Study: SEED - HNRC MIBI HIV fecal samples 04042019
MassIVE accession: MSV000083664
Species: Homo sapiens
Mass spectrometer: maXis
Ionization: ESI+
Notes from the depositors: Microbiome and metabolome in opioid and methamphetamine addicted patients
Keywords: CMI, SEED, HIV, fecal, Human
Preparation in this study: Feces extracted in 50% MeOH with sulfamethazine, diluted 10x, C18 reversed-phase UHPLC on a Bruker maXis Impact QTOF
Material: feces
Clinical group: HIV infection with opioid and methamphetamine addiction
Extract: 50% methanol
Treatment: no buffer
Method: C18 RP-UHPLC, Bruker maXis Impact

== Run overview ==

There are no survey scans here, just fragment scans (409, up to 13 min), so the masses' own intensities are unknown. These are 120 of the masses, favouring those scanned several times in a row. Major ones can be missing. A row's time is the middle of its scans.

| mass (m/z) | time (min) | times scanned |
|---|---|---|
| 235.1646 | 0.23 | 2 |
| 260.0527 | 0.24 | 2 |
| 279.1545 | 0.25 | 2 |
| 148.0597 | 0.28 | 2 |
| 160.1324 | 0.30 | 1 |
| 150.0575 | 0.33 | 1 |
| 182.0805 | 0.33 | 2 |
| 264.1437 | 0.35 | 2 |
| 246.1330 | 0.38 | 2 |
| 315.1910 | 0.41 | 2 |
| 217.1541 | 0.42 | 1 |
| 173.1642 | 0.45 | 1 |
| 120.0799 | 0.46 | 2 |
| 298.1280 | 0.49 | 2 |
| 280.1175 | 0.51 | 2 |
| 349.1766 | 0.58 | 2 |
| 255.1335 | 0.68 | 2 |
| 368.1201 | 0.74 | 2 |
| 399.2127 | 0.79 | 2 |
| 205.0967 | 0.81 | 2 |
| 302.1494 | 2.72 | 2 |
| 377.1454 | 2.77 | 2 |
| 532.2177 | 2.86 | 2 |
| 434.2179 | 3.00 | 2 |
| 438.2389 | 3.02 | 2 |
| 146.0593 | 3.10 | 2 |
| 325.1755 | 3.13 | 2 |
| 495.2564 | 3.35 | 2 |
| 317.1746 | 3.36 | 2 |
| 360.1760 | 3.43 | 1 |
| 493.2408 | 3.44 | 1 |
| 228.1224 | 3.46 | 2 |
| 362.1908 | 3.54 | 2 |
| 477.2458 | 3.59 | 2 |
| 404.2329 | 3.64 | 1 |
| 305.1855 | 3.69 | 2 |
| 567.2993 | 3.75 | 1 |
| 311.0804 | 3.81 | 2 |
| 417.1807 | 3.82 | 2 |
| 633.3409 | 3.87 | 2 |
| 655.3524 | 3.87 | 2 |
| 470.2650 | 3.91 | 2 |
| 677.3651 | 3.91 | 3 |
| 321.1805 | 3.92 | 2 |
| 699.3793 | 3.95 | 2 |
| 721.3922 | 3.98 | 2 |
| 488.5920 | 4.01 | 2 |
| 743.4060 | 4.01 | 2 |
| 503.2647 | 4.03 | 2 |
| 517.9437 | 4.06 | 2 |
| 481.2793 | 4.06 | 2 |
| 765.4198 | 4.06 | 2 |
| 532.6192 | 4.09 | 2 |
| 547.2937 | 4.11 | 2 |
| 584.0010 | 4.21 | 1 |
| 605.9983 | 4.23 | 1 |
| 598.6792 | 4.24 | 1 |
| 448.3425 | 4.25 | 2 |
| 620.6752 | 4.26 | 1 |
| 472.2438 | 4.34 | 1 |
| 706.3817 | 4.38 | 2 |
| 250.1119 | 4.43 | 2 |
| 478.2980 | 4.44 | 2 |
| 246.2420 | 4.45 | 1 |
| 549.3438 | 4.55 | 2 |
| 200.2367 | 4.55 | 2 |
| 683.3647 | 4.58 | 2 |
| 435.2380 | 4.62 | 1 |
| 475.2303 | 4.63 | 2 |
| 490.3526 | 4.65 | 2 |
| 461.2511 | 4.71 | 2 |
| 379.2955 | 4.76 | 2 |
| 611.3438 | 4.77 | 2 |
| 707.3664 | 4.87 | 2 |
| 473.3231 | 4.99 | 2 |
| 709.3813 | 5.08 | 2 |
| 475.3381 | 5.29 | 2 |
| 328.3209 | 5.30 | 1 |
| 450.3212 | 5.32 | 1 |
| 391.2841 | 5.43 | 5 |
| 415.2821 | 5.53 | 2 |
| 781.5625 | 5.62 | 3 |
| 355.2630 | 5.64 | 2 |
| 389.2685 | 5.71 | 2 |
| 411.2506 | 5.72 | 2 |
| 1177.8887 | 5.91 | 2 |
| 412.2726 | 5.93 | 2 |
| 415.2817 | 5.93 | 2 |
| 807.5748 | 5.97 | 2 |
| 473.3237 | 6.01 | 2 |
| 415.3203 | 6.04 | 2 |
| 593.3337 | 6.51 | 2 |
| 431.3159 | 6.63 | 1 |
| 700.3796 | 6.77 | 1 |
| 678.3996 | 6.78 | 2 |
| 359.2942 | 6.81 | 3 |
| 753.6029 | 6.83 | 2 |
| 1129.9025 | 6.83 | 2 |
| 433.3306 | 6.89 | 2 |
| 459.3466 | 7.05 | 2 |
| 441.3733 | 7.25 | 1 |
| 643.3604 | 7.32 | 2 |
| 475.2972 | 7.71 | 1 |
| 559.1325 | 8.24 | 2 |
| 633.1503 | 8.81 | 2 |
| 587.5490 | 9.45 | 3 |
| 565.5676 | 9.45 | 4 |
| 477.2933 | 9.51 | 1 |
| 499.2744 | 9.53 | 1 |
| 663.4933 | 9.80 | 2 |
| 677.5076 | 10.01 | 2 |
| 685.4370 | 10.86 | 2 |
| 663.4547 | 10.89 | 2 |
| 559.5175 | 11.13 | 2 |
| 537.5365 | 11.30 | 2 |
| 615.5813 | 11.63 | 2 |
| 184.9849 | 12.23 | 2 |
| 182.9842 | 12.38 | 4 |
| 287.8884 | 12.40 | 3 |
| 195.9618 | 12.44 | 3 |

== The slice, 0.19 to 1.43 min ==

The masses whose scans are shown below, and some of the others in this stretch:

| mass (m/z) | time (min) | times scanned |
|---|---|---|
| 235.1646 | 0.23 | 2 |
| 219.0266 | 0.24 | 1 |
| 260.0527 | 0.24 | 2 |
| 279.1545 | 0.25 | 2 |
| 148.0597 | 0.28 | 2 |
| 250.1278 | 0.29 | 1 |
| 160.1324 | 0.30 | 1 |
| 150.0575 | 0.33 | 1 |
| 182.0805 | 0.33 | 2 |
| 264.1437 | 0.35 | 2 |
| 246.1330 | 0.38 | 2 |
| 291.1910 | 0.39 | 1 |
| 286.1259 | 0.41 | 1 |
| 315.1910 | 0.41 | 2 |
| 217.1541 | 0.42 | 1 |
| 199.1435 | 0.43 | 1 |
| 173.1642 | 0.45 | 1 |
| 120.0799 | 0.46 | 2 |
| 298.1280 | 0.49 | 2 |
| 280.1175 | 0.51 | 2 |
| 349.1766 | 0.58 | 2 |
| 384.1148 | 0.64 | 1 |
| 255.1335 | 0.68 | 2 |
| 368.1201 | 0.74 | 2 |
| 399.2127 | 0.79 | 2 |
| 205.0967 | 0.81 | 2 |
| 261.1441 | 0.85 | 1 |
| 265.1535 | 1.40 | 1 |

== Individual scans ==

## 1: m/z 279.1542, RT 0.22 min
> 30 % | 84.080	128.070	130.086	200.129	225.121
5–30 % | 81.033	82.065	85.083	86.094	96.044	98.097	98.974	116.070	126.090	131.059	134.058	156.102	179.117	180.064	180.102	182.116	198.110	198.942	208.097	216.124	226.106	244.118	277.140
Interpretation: C11H23N2O6+; most likely C11H22N2O6 as [M+H]+. No structure assigned. Class: Carboxylic acids and derivatives.
Peak formulas, by exact mass: 244.118 C11H18NO5+ (loss of H2O + NH3) | 226.106 C11H16NO4+ (loss of 2 H2O + NH3) | 225.121 C11H17N2O3+ (loss of 3 H2O) | 182.116 C10H16NO2+ | 180.102 C10H14NO2+ | 180.064 C9H10NO3+ | 179.117 C10H15N2O+ | 131.059 C8H7N2+ | 130.086 C6H12NO2+ (loss of C5H11NO4) | 128.070 C6H10NO2+ (loss of C5H13NO4) | 126.090 C7H12NO+ (loss of C4H11NO5) | 116.070 C5H10NO2+ (loss of C6H13NO4) | 96.044 C5H6NO+ | 84.080 C5H10N+ (loss of C6H13NO6) | 82.065 C5H8N+ (loss of C6H15NO6) | 81.033 C5H5O+
Candidates for C11H22N2O6 [M+H]+, with the chance of each: NC(CCCCNCC(=O)C(O)C(O)CO)C(=O)O (40%) | NC(CCCCNCC1(O)OCC(O)C1O)C(=O)O (23%) | not listed (37%)

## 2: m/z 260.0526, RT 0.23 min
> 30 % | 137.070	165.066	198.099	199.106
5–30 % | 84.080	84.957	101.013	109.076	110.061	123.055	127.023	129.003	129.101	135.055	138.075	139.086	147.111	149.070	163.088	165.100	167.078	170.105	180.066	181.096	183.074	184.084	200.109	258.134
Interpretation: By mass alone: 109.076 C6H9N2+.

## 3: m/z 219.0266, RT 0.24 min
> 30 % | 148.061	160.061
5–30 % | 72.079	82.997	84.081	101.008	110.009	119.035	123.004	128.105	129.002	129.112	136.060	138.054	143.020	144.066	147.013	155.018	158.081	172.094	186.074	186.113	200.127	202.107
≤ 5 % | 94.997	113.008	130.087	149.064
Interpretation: No confident match or formula.

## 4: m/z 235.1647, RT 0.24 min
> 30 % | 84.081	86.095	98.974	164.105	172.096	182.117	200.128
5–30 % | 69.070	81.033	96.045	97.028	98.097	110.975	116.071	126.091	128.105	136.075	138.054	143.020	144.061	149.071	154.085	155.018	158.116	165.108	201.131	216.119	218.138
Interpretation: Ion formula probably C10H23N2O4+.
Peak formulas, by exact mass: 218.138 C10H20NO4+ (loss of NH3) | 200.128 C10H18NO3+ (loss of H2O + NH3) | 182.117 C10H16NO2+ (loss of 2 H2O + NH3) | 172.096 C8H14NO3+ | 164.105 C10H14NO+ | 154.085 C8H12NO2+ | 136.075 C8H10NO+ | 126.091 C7H12NO+ | 98.097 C6H12N+ (loss of C4H11NO4) | 97.028 C5H5O2+ | 96.045 C5H6NO+ | 86.095 C5H12N+ (loss of C5H11NO4) | 84.081 C5H10N+ (loss of C5H13NO4) | 81.033 C5H5O+ | 69.070 C5H9+ (loss of C5H14N2O4)
Candidates for C10H22N2O4 [M+H]+, with the chance of each: 1-(5-aminopentylamino)-3,4,5-trihydroxypentan-2-one, NCCCCCNCC(=O)C(O)C(O)CO (23%) | not listed (77%)

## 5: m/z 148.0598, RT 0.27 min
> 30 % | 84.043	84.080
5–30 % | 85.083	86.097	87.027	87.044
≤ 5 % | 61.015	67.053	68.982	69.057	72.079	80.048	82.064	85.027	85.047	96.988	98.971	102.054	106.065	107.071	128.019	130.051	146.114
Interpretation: Composition C5H10NO4+; not identified further. This scan alone may not settle the call.

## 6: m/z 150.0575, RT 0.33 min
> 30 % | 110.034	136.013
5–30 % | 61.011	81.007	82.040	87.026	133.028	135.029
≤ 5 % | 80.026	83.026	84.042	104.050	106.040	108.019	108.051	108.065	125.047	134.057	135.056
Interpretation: Ion formula probably C5H12NO2S+. Much of the strong signal is not assigned to this ion.

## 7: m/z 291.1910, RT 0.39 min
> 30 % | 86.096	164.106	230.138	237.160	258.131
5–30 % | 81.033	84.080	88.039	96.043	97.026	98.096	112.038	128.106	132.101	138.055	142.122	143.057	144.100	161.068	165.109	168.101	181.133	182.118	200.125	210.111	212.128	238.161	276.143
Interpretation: By mass alone: 142.122 C8H16NO+, 132.101 C6H14NO2+, 98.096 C6H12N+, 88.039 C3H6NO2+, 86.096 C5H12N+, 84.080 C5H10N+, 81.033 C5H5O+. Ranked ion formulas (unconfirmed): C13H27N2O5+, score 0.29.

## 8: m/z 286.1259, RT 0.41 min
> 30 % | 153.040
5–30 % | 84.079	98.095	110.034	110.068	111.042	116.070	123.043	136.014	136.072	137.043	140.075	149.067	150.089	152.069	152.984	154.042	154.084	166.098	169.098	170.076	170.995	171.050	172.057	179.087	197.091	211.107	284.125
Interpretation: C11H21NNaO6+; most likely C11H21NO6 as [M+Na]+. No structure assigned. Class: Carboxylic acids and derivatives. Another ion of the same compound would help confirm this.
Peak formulas, by exact mass: 172.057 C5H11NNaO4+ (loss of C6H10O2) | 152.069 C8H10NO2+ | 150.089 C7H13NNaO+ (loss of C4H8O5) | 137.043 C4H9O5+ (loss of C7H12NNaO) | 136.072 C6H11NNaO+ (loss of C5H10O5) | 123.043 C7H7O2+ | 116.070 C5H10NO2+ (loss of C6H11NaO4) | 111.042 C4H8NaO2+ (loss of C7H13NO4) | 98.095 C6H12N+ (loss of C5H9NaO6)

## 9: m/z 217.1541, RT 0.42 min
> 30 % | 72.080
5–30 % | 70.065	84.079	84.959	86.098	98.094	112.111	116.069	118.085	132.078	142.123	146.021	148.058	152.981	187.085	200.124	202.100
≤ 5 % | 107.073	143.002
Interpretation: C10H21N2O3+; most likely C10H20N2O3 as [M+H]+. No structure assigned. Class: Carboxylic acids and derivatives. This scan alone may not settle the call.
Peak formulas, by exact mass: 118.085 C5H12NO2+ (loss of C5H9NO) | 112.111 C7H14N+ (loss of C3H7NO3) | 84.079 C5H10N+ (loss of C5H11NO3) | 72.080 C4H10N+ (loss of C6H11NO3) | 70.065 C4H8N+ (loss of C6H13NO3)

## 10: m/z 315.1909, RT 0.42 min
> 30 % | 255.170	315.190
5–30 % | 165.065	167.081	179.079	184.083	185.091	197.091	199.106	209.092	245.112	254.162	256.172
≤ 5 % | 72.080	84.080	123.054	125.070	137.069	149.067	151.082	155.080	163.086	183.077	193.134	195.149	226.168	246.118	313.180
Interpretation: Neutral losses: C2H4O2 to 255.170. By mass alone: 125.070 C6H9N2O+, 84.080 C5H10N+. Ranked ion formulas (unconfirmed): C15H27N2O5+, score 0.24.

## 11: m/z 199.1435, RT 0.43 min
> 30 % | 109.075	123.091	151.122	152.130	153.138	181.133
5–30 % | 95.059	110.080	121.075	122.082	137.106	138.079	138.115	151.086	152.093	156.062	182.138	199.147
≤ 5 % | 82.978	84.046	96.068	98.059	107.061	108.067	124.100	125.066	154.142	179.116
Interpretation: Composition C10H19N2O2+; not identified further. Class: Azoles.
Peak formulas, by exact mass: 181.133 C10H17N2O+ (loss of H2O) | 153.138 C9H17N2+ (loss of CH2O2) | 152.093 C8H12N2O+• | 151.122 C9H15N2+ (loss of CH4O2) | 151.086 C8H11N2O+ | 137.106 C8H13N2+ (loss of C2H6O2) | 123.091 C7H11N2+ (loss of C3H8O2) | 122.082 C7H10N2+• | 121.075 C7H9N2+ | 109.075 C6H9N2+ (loss of C4H10O2) | 95.059 C5H7N2+ (loss of C5H12O2)

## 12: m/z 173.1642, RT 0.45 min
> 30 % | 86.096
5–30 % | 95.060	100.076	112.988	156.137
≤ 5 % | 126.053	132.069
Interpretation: C9H21N2O+; most likely C9H20N2O as [M+H]+. No structure assigned. Class: Carboximidic acids and derivatives.
Peak formulas, by exact mass: 156.137 C9H18NO+ (loss of NH3) | 100.076 C5H10NO+ (loss of C4H11N) | 86.096 C5H12N+ (loss of C4H9NO)
Candidates for C9H20N2O [M+H]+, with the chance of each: N-(5-aminopentyl)butanamide, CCCC(=O)NCCCCCN (in silico) (11%) | N-(5-aminopentyl)-2-methylpropanamide, CC(C)C(=O)NCCCCCN (5%) | not listed (84%)

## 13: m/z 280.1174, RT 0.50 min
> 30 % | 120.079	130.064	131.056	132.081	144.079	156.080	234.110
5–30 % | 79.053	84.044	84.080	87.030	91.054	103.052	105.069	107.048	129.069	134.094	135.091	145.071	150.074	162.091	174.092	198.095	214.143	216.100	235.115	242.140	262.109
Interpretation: C14H18NO5+; most likely C14H17NO5 as [M+H]+. No structure assigned.
Peak formulas, by exact mass: 234.110 C13H16NO3+ (loss of CH2O2) | 216.100 C13H14NO2+ (loss of CH2O2 + H2O) | 162.091 C10H12NO+ (loss of C4H6O4) | 156.080 C11H10N+ (loss of C3H8O5) | 144.079 C10H10N+ (loss of C4H8O5) | 130.064 C9H8N+ (loss of C5H10O5) | 129.069 C10H9+ (loss of C4H9NO5) | 120.079 C8H10N+ (loss of C6H8O5) | 107.048 C7H7O+ (loss of C7H11NO4) | 105.069 C8H9+ (loss of C6H9NO5) | 91.054 C7H7+ (loss of C7H11NO5) | 84.080 C5H10N+ (loss of C9H8O5) | 84.044 C4H6NO+ (loss of C10H12O4) | 79.053 C6H7+

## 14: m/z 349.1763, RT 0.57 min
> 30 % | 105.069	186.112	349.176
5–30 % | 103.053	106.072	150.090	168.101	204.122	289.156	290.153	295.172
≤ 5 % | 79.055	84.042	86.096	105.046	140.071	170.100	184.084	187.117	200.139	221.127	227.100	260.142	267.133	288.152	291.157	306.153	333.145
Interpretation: Ion formula probably C18H25N2O5+. This scan alone may not settle the call.
Peak formulas, by exact mass: 349.176 precursor | 267.133 C13H19N2O4+ (loss of C5H6O) | 221.127 C12H17N2O2+ (loss of C6H8O3) | 204.122 C9H18NO4+ (loss of C9H7NO) | 186.112 C9H16NO3+ (loss of C9H9NO2) | 168.101 C9H14NO2+ (loss of C9H11NO3) | 150.090 C9H12NO+ (loss of C9H13NO4) | 105.069 C8H9+ | 103.053 C8H7+

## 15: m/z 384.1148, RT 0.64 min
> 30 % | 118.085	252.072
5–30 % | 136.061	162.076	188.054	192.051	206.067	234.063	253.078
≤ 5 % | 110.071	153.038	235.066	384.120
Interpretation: Level 2: S-N6-succinyladenosine | C14H17N5O8 | [M+H]+ | O=C(O)CC(Nc1ncnc2c1ncn2C1OC(CO)C(O)C1O)C(=O)O. (Nucleosides, nucleotides, and analogues > Purine nucleosides).
Peak formulas, by exact mass: 252.072 C9H10N5O4+ (piece *n1cnc2c(NC(CC(=O)O)C(=O)O)ncnc21) | 234.063 C11H10N2O4+• | 206.067 C10H10N2O3+• | 192.051 C7H6N5O2+ (loss of C7H12O6) | 188.054 C7H10NO5+ (loss of C7H8N4O3) | 162.076 C7H8N5+ | 136.061 C5H6N5+ protonated adenine

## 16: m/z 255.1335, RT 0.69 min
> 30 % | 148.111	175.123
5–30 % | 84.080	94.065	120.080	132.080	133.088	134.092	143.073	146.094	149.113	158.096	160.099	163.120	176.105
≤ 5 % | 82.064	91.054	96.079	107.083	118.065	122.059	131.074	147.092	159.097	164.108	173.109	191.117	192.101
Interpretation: C12H19N2O4+; most likely C12H18N2O4 as [M+H]+. No structure assigned.
Peak formulas, by exact mass: 176.105 C11H14NO+ (loss of CH5NO3) | 175.123 C11H15N2+ (loss of CH4O4) | 158.096 C11H12N+ | 148.111 C10H14N+ (loss of C2H5NO4) | 133.088 C9H11N+• | 132.080 C9H10N+ (loss of C3H9NO4) | 122.059 C7H8NO+ (loss of C5H11NO3) | 120.080 C8H10N+ (loss of C4H9NO4) | 118.065 C8H8N+ (loss of C4H11NO4) | 94.065 C6H8N+ (loss of C6H11NO4) | 84.080 C5H10N+ (loss of C7H9NO4) | 82.064 C5H8N+ (loss of C7H11NO4)

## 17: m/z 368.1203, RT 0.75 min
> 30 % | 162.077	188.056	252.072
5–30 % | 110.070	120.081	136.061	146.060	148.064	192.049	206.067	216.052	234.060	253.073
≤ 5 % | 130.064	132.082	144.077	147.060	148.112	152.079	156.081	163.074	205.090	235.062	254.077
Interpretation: C14H18N5O7+; most likely C14H17N5O7 as [M+H]+. No structure assigned. Class: Purine nucleosides.
Peak formulas, by exact mass: 206.067 C8H8N5O2+ (loss of C6H10O5) | 192.049 C6H10NO6+ (loss of C8H8N4O) | 188.056 C8H6N5O+ (loss of C6H12O6) | 162.077 C7H8N5+ | 156.081 C11H10N+ | 148.112 C10H14N+ | 146.060 C9H8NO+ | 136.061 C5H6N5+ | 130.064 C9H8N+
Candidates for C14H17N5O7 [M+H]+, with the chance of each: O=C(O)CC(Nc1ncnc2c1ncn2C1CC(O)C(CO)O1)C(=O)O (in silico) (22%) | not listed (78%)

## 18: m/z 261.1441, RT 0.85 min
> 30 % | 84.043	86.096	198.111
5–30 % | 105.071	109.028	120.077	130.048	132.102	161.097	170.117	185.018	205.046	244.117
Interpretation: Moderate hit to gamma-Glutamylleucine, C(N)(CCC(O)=NC(CC(C)C)C(=O)O)C(=O)O; C11H20N2O5 as [M+H]+. The formula is firmer than the structure.
Peak formulas, by exact mass: 198.111 C10H16NO3+ (loss of CH5NO2) | 170.117 C9H16NO2+ (loss of C2H5NO3) | 132.102 C6H14NO2+ (loss of C5H7NO3) | 86.096 C5H12N+ (loss of C6H9NO5) | 84.043 C4H6NO+ (loss of C7H15NO4)

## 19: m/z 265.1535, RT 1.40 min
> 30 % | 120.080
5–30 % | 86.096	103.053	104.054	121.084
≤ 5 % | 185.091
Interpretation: Likely Phenylalanylvaline, CC(C)C(NC(=O)C(N)Cc1ccccc1)C(=O)O or a close isomer (C14H20N2O3, [M+H]+). Class: Carboxylic acids and derivatives.
Peak formulas, by exact mass: 185.091 C8H13N2O3+ (loss of C6H8) | 120.080 C8H10N+ (loss of C6H11NO3) | 103.053 C8H7+ (loss of C6H14N2O3) | 86.096 C5H12N+ (loss of C9H9NO3)

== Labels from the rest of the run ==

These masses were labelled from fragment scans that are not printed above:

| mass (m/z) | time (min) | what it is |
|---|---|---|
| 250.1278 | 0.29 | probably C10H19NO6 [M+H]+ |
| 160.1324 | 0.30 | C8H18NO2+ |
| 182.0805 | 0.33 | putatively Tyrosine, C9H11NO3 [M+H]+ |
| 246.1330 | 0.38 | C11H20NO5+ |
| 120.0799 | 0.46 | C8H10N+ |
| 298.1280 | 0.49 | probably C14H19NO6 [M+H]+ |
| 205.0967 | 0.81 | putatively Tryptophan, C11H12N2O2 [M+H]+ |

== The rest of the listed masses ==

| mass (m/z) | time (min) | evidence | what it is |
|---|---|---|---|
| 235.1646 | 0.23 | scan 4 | tentatively C10H23N2O4+ |
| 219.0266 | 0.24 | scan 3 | not assigned |
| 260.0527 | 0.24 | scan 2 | not assigned |
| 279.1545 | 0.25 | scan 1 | probably C11H22N2O6 [M+H]+ |
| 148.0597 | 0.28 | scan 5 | probably C5H10NO4+ |
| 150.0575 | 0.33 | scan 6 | tentatively C5H12NO2S+ (the spectrum may be mixed) |
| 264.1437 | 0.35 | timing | probably [M+H]+ of the molecule that gives 286.1259 (C11H21NO6) |
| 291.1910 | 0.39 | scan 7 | not assigned |
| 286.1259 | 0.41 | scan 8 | probably C11H21NO6 [M+Na]+ |
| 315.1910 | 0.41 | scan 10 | not assigned |
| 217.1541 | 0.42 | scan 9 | probably C10H20N2O3 [M+H]+ |
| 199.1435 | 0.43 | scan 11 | C10H19N2O2+ |
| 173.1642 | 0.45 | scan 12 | probably C9H20N2O [M+H]+ |
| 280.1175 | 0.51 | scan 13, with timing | probably [M+H-H2O]+ of the molecule that gives 298.1280 (C14H19NO6) |
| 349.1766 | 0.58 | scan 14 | tentatively C18H25N2O5+ |
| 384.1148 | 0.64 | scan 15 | putatively S-N6-succinyladenosine, C14H17N5O8 [M+H]+ |
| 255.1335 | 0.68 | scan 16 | probably C12H18N2O4 [M+H]+ |
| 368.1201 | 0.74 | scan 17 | probably C14H17N5O7 [M+H]+ |
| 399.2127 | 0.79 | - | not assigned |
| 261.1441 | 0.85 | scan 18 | tentatively gamma-Glutamylleucine or an isomer, C11H20N2O5 [M+H]+ |
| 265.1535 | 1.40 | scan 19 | likely Phenylalanylvaline or an isomer, C14H20N2O3 [M+H]+ |

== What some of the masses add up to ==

- At 0.41 min, 2 masses probably come from one molecule, C11H21NO6: 286.1259 [M+Na]+ and 264.1437 [M+H]+.
- At 0.49 min, 2 masses probably come from one molecule, C14H19NO6: 298.1280 [M+H]+ and 280.1175 [M+H-H2O]+.